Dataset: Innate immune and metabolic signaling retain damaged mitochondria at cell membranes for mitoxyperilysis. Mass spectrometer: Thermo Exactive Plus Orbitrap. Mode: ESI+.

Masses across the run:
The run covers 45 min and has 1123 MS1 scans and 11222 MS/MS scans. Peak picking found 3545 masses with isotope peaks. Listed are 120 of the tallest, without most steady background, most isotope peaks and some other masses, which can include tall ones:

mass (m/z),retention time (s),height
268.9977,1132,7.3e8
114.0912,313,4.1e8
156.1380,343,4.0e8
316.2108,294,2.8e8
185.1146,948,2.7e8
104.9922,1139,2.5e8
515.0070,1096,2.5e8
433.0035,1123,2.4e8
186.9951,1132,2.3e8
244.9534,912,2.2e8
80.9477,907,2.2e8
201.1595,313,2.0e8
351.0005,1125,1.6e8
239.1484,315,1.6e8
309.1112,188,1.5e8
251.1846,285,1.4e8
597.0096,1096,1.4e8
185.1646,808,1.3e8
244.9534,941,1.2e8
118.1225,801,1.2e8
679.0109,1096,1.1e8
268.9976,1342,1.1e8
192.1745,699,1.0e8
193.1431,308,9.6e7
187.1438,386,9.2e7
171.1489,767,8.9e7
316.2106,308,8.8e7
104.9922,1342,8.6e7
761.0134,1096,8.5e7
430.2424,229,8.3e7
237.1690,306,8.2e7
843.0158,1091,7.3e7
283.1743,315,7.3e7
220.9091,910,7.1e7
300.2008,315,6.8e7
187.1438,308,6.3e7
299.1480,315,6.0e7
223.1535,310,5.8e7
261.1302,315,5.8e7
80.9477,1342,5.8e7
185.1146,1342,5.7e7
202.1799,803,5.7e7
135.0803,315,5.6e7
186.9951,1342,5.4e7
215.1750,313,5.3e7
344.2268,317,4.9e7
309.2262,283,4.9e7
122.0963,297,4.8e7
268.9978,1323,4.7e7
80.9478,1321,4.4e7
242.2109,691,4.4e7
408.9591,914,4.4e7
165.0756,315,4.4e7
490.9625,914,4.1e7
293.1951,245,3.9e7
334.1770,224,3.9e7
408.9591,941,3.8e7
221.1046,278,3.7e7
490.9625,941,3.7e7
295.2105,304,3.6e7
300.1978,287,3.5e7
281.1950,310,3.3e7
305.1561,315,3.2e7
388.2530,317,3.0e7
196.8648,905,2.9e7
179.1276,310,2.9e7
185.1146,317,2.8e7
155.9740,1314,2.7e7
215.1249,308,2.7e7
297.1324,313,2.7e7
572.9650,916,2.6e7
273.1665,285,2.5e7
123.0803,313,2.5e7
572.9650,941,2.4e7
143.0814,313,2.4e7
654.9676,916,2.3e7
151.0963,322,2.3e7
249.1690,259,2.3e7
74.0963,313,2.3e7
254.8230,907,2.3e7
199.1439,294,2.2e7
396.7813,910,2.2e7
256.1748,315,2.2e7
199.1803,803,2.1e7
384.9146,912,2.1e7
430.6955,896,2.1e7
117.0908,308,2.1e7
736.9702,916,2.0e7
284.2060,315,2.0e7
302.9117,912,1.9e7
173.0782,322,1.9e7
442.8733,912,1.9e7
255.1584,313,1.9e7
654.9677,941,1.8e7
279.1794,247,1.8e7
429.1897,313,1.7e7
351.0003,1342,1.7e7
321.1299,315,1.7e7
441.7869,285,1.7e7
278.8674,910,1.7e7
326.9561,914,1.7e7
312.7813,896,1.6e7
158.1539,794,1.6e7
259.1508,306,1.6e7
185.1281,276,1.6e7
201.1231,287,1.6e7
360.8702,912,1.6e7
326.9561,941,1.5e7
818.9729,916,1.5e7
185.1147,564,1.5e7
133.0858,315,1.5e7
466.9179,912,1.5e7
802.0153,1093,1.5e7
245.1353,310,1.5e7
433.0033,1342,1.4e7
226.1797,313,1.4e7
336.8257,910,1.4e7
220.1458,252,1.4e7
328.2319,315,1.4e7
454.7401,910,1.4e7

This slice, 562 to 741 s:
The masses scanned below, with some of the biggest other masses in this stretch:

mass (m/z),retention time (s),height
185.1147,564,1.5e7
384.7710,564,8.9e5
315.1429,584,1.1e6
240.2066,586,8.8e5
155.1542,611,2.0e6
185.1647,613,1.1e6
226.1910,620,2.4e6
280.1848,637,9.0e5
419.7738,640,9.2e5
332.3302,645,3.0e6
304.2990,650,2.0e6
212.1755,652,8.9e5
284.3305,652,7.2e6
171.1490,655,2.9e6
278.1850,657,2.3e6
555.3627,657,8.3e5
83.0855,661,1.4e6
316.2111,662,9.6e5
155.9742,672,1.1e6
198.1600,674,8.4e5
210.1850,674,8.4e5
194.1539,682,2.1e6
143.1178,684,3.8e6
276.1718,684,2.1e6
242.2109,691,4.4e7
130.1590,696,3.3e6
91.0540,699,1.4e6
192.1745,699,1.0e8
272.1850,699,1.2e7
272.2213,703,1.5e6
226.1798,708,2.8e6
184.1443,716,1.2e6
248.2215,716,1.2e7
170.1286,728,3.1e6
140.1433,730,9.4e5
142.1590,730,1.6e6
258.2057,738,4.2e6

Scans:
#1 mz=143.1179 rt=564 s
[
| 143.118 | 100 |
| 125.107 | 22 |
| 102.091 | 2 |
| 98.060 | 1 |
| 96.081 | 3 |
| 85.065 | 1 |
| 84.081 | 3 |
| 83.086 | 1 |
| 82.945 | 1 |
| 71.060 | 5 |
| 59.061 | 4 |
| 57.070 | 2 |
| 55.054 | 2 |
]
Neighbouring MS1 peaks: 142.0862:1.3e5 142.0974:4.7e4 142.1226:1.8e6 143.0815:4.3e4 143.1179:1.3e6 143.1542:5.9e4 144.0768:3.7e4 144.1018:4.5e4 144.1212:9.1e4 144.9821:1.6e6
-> Composition C7H15N2O+; not identified further.
Peak assignments: 143.118 = C7H15N2O+ (precursor) | 125.107 = C7H13N2+ loss of H2O | 102.091 = C5H12NO+ loss of C2H3N | 98.060 = C5H8NO+ loss of C2H7N | 96.081 = C6H10N+ loss of CH5NO | 85.065 = C5H9O+ loss of C2H6N2 | 84.081 = C5H10N+ loss of C2H5NO | 83.086 = C6H11+ loss of CH4N2O | 71.060 = C3H7N2+ loss of C4H8O | 59.061 = C2H7N2+ loss of C5H8O | 57.070 = C4H9+ loss of C3H6N2O | 55.054 = C4H7+ loss of C3H8N2O

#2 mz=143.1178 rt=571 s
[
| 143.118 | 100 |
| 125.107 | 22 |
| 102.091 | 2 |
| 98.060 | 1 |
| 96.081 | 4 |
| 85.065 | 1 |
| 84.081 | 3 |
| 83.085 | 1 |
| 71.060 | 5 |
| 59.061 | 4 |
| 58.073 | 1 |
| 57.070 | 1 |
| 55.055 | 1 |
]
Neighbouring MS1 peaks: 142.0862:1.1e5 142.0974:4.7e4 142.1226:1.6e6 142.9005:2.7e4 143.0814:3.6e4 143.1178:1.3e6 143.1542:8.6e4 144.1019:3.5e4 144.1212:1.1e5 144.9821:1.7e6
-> Composition C7H15N2O+; not identified further.
Peak assignments: 143.118 = C7H15N2O+ (precursor) | 125.107 = C7H13N2+ loss of H2O | 102.091 = C5H12NO+ loss of C2H3N | 98.060 = C5H8NO+ loss of C2H7N | 96.081 = C6H10N+ loss of CH5NO | 85.065 = C5H9O+ loss of C2H6N2 | 84.081 = C5H10N+ loss of C2H5NO | 83.085 = C6H11+ loss of CH4N2O | 71.060 = C3H7N2+ loss of C4H8O | 59.061 = C2H7N2+ loss of C5H8O | 57.070 = C4H9+ loss of C3H6N2O | 55.055 = C4H7+ loss of C3H8N2O

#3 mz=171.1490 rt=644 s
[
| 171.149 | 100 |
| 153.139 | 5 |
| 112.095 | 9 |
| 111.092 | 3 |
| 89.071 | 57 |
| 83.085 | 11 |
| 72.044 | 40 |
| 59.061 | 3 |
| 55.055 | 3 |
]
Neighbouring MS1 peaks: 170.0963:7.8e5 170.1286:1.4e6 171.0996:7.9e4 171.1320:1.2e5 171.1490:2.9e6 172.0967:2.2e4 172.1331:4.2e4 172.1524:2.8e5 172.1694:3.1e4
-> Likely formula C9H18N2O ([M+H]+, ion C9H19N2O+).
Peak assignments: 171.149 = C9H19N2O+ (precursor) | 153.139 = C9H17N2+ loss of H2O | 111.092 = C6H11N2+ loss of C3H8O | 89.071 = C3H9N2O+ loss of C6H10 | 83.085 = C6H11+ loss of C3H8N2O | 72.044 = C3H6NO+ loss of C6H13N | 59.061 = C2H7N2+ loss of C7H12O | 55.055 = C4H7+ loss of C5H12N2O
Structure candidates for C9H18N2O [M+H]+, most likely first: 3-Cyclohexyl-1,1-dimethylurea, CN(C)C(=O)NC1CCCCC1 0.28 | none of these 0.72

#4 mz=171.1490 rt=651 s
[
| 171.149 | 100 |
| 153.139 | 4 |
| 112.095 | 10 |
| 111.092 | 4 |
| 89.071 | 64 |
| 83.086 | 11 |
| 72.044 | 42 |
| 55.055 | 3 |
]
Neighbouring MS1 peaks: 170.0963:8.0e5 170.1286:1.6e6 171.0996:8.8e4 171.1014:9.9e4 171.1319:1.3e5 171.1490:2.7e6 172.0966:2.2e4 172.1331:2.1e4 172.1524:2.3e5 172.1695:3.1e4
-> Likely formula C9H18N2O ([M+H]+, ion C9H19N2O+).
Peak assignments: 171.149 = C9H19N2O+ (precursor) | 153.139 = C9H17N2+ loss of H2O | 111.092 = C6H11N2+ loss of C3H8O | 89.071 = C3H9N2O+ loss of C6H10 | 83.086 = C6H11+ loss of C3H8N2O | 72.044 = C3H6NO+ loss of C6H13N | 55.055 = C4H7+ loss of C5H12N2O
Structure candidates for C9H18N2O [M+H]+, most likely first: 3-Cyclohexyl-1,1-dimethylurea, CN(C)C(=O)NC1CCCCC1 0.28 | none of these 0.72

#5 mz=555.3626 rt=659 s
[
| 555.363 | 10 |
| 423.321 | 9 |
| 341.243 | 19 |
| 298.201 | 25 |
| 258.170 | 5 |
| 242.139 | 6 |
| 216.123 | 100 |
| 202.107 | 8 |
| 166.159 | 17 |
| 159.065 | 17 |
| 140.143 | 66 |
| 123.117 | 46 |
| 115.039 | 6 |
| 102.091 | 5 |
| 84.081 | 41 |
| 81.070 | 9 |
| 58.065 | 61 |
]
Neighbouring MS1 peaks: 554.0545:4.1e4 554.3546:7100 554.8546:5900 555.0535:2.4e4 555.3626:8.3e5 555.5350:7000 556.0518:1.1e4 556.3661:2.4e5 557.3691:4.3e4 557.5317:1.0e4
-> Likely formula C29H50N2O8 ([M+H]+, ion C29H51N2O8+).
Peak assignments: 555.363 = C29H51N2O8+ (precursor) | 423.321 = C24H43N2O4+ loss of C5H8O4 | 341.243 = C18H33N2O4+ | 298.201 = C16H28NO4+ | 258.170 = C13H24NO4+ | 242.139 = C12H20NO4+ | 216.123 = C10H18NO4+ | 202.107 = C9H16NO4+ | 166.159 = C11H20N+ | 159.065 = C7H11O4+ | 140.143 = C9H18N+ | 123.117 = C9H15+ | 115.039 = C5H7O3+ | 102.091 = C5H12NO+ | 84.081 = C5H10N+ | 81.070 = C6H9+ | 58.065 = C3H8N+

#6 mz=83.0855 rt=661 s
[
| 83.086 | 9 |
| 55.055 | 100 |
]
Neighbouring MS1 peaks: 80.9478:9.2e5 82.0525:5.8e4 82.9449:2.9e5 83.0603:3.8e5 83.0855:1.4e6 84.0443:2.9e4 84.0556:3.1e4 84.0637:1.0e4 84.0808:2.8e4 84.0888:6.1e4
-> Composition C6H11+; not identified further.
Peak assignments: 83.086 = C6H11+ (precursor) | 55.055 = C4H7+ loss of C2H4

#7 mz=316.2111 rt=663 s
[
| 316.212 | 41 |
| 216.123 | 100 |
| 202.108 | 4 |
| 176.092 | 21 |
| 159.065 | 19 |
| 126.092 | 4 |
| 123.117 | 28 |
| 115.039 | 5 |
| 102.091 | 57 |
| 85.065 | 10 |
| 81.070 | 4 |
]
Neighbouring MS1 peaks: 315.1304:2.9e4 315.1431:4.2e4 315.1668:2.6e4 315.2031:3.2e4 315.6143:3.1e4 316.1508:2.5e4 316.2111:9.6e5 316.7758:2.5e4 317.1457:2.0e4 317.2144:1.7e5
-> Composition C16H30NO5+; not identified further.
Peak assignments: 316.212 = C16H30NO5+ (precursor) | 216.123 = C10H18NO4+ loss of C6H12O | 202.108 = C9H16NO4+ loss of C7H14O | 176.092 = C7H14NO4+ loss of C9H16O | 159.065 = C7H11O4+ loss of C9H19NO | 126.092 = C7H12NO+ loss of C9H18O4 | 123.117 = C9H15+ loss of C7H15NO5 | 115.039 = C5H7O3+ | 102.091 = C5H12NO+ | 85.065 = C5H9O+ | 81.070 = C6H9+

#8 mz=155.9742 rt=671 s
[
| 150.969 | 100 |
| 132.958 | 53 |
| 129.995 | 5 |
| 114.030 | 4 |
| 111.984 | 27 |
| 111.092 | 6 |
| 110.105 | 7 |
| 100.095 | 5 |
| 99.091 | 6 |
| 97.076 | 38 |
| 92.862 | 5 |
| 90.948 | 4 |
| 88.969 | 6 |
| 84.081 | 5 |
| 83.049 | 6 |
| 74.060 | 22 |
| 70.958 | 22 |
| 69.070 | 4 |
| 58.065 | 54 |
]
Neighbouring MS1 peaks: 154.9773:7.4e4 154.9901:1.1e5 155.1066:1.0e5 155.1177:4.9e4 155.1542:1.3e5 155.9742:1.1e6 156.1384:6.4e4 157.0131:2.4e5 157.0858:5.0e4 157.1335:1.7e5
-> Reads as inorganic or metal-containing ion. This scan alone may not settle the call.

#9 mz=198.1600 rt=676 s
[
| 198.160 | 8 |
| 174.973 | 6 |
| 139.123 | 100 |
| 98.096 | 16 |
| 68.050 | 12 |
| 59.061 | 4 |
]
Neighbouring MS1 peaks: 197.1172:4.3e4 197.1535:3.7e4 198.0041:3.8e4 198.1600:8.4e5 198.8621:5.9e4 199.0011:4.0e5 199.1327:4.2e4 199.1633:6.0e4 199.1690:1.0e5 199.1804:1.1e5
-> Candidate ion formulas, none certain: C10H20N3O+, score 0.46. Fragments with one fitting formula: 139.123 C8H15N2+, 98.096 C6H12N+, 68.050 C4H6N+.

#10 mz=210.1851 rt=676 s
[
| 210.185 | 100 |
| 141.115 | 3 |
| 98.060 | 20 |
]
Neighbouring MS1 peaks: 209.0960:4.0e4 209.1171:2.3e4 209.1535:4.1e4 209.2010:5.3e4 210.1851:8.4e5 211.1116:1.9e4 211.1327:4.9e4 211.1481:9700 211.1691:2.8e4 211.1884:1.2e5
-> Candidate ion formulas, none certain: C13H24NO+, score 0.38. Fragments with one fitting formula: 98.060 C5H8NO+.

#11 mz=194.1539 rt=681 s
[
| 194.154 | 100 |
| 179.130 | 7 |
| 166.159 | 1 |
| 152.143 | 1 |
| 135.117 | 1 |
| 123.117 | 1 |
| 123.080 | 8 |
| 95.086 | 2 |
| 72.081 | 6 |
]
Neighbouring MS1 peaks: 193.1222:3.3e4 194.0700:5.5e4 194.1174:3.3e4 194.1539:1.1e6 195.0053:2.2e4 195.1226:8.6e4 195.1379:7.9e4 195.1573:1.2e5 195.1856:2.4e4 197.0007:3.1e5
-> Ion formula probably C12H20NO+.
Peak assignments: 194.154 = C12H20NO+ (precursor) | 179.130 = C11H17NO+• | 166.159 = C11H20N+ loss of CO | 152.143 = C10H18N+ loss of C2H2O | 135.117 = C10H15+ loss of C2H5NO | 123.117 = C9H15+ loss of C3H5NO | 123.080 = C8H11O+ loss of C4H9N | 95.086 = C7H11+ loss of C5H9NO | 72.081 = C4H10N+ loss of C8H10O
Structure candidates for C12H19NO [M+H]+, most likely first: 5,5-dimethyl-3-pyrrolidin-1-ylcyclohex-2-en-1-one, CC1(C)CC(=O)C=C(N2CCCC2)C1 0.24 | CC(C)=C(C)C=CC1=NC(C)C(C)O1 0.05 | none of these 0.71

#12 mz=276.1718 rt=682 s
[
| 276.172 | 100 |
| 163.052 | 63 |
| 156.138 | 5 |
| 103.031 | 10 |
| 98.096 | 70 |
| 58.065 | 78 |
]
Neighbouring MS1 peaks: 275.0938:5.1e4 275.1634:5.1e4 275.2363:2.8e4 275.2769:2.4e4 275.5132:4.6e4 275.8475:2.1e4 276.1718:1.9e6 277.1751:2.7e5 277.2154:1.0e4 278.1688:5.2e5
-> Candidate ion formulas, none certain: C14H27ClNO2+, score 0.39. Fragments with one fitting formula: 156.138 C9H18NO+, 98.096 C6H12N+, 58.065 C3H8N+.

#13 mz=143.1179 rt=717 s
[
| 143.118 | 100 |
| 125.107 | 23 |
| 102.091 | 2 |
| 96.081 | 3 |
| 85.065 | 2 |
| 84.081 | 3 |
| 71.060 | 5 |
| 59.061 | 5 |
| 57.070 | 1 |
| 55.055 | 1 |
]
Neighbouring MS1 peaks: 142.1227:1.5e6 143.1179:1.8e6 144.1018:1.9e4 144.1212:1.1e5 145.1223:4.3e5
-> Composition C7H15N2O+; not identified further.
Peak assignments: 143.118 = C7H15N2O+ (precursor) | 125.107 = C7H13N2+ loss of H2O | 102.091 = C5H12NO+ loss of C2H3N | 96.081 = C6H10N+ loss of CH5NO | 85.065 = C5H9O+ loss of C2H6N2 | 84.081 = C5H10N+ loss of C2H5NO | 71.060 = C3H7N2+ loss of C4H8O | 59.061 = C2H7N2+ loss of C5H8O | 57.070 = C4H9+ loss of C3H6N2O | 55.055 = C4H7+ loss of C3H8N2O

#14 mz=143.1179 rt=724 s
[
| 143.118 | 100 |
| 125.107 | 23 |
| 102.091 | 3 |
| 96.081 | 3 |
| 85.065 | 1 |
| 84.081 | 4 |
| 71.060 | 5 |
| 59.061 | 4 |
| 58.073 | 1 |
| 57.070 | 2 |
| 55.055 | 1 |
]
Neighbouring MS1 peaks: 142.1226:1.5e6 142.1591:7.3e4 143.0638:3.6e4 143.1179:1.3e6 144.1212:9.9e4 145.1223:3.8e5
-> Composition C7H15N2O+; not identified further.
Peak assignments: 143.118 = C7H15N2O+ (precursor) | 125.107 = C7H13N2+ loss of H2O | 102.091 = C5H12NO+ loss of C2H3N | 96.081 = C6H10N+ loss of CH5NO | 85.065 = C5H9O+ loss of C2H6N2 | 84.081 = C5H10N+ loss of C2H5NO | 71.060 = C3H7N2+ loss of C4H8O | 59.061 = C2H7N2+ loss of C5H8O | 57.070 = C4H9+ loss of C3H6N2O | 55.055 = C4H7+ loss of C3H8N2O

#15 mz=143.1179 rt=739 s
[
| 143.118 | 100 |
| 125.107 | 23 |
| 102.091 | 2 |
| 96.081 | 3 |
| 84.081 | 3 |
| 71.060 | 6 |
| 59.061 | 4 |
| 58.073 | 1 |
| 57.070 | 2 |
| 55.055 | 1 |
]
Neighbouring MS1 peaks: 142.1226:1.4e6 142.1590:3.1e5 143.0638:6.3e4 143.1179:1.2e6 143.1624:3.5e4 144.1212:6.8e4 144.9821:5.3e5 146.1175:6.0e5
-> Composition C7H15N2O+; not identified further.
Peak assignments: 143.118 = C7H15N2O+ (precursor) | 125.107 = C7H13N2+ loss of H2O | 102.091 = C5H12NO+ loss of C2H3N | 96.081 = C6H10N+ loss of CH5NO | 84.081 = C5H10N+ loss of C2H5NO | 71.060 = C3H7N2+ loss of C4H8O | 59.061 = C2H7N2+ loss of C5H8O | 57.070 = C4H9+ loss of C3H6N2O | 55.055 = C4H7+ loss of C3H8N2O

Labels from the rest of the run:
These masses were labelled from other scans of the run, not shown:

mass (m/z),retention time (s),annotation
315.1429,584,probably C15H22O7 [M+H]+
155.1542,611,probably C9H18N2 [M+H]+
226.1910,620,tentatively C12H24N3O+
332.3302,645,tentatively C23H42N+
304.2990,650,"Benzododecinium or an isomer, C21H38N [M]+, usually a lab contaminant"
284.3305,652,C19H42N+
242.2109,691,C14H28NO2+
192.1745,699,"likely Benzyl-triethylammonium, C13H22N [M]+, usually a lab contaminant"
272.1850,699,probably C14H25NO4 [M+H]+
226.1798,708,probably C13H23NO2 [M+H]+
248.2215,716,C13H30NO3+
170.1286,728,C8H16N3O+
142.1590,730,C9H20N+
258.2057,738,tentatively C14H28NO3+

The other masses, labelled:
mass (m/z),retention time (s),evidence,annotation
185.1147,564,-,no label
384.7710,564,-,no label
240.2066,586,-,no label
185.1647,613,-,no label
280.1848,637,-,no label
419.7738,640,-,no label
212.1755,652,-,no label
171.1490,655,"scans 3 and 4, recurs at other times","probably C9H18N2O [M+H]+ (perhaps background, or a peak's tail)"
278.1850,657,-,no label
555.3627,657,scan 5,probably C29H50N2O8 [M+H]+
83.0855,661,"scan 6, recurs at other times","C6H11+ (perhaps background, or a peak's tail)"
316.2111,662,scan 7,C16H30NO5+
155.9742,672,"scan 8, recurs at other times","probably an inorganic or metal-containing ion (perhaps background, or a peak's tail)"
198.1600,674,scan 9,no label
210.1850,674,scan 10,no label
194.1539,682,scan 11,tentatively C12H20NO+
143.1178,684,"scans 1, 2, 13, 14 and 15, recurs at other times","C7H15N2O+ (perhaps background, or a peak's tail)"
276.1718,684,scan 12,no label
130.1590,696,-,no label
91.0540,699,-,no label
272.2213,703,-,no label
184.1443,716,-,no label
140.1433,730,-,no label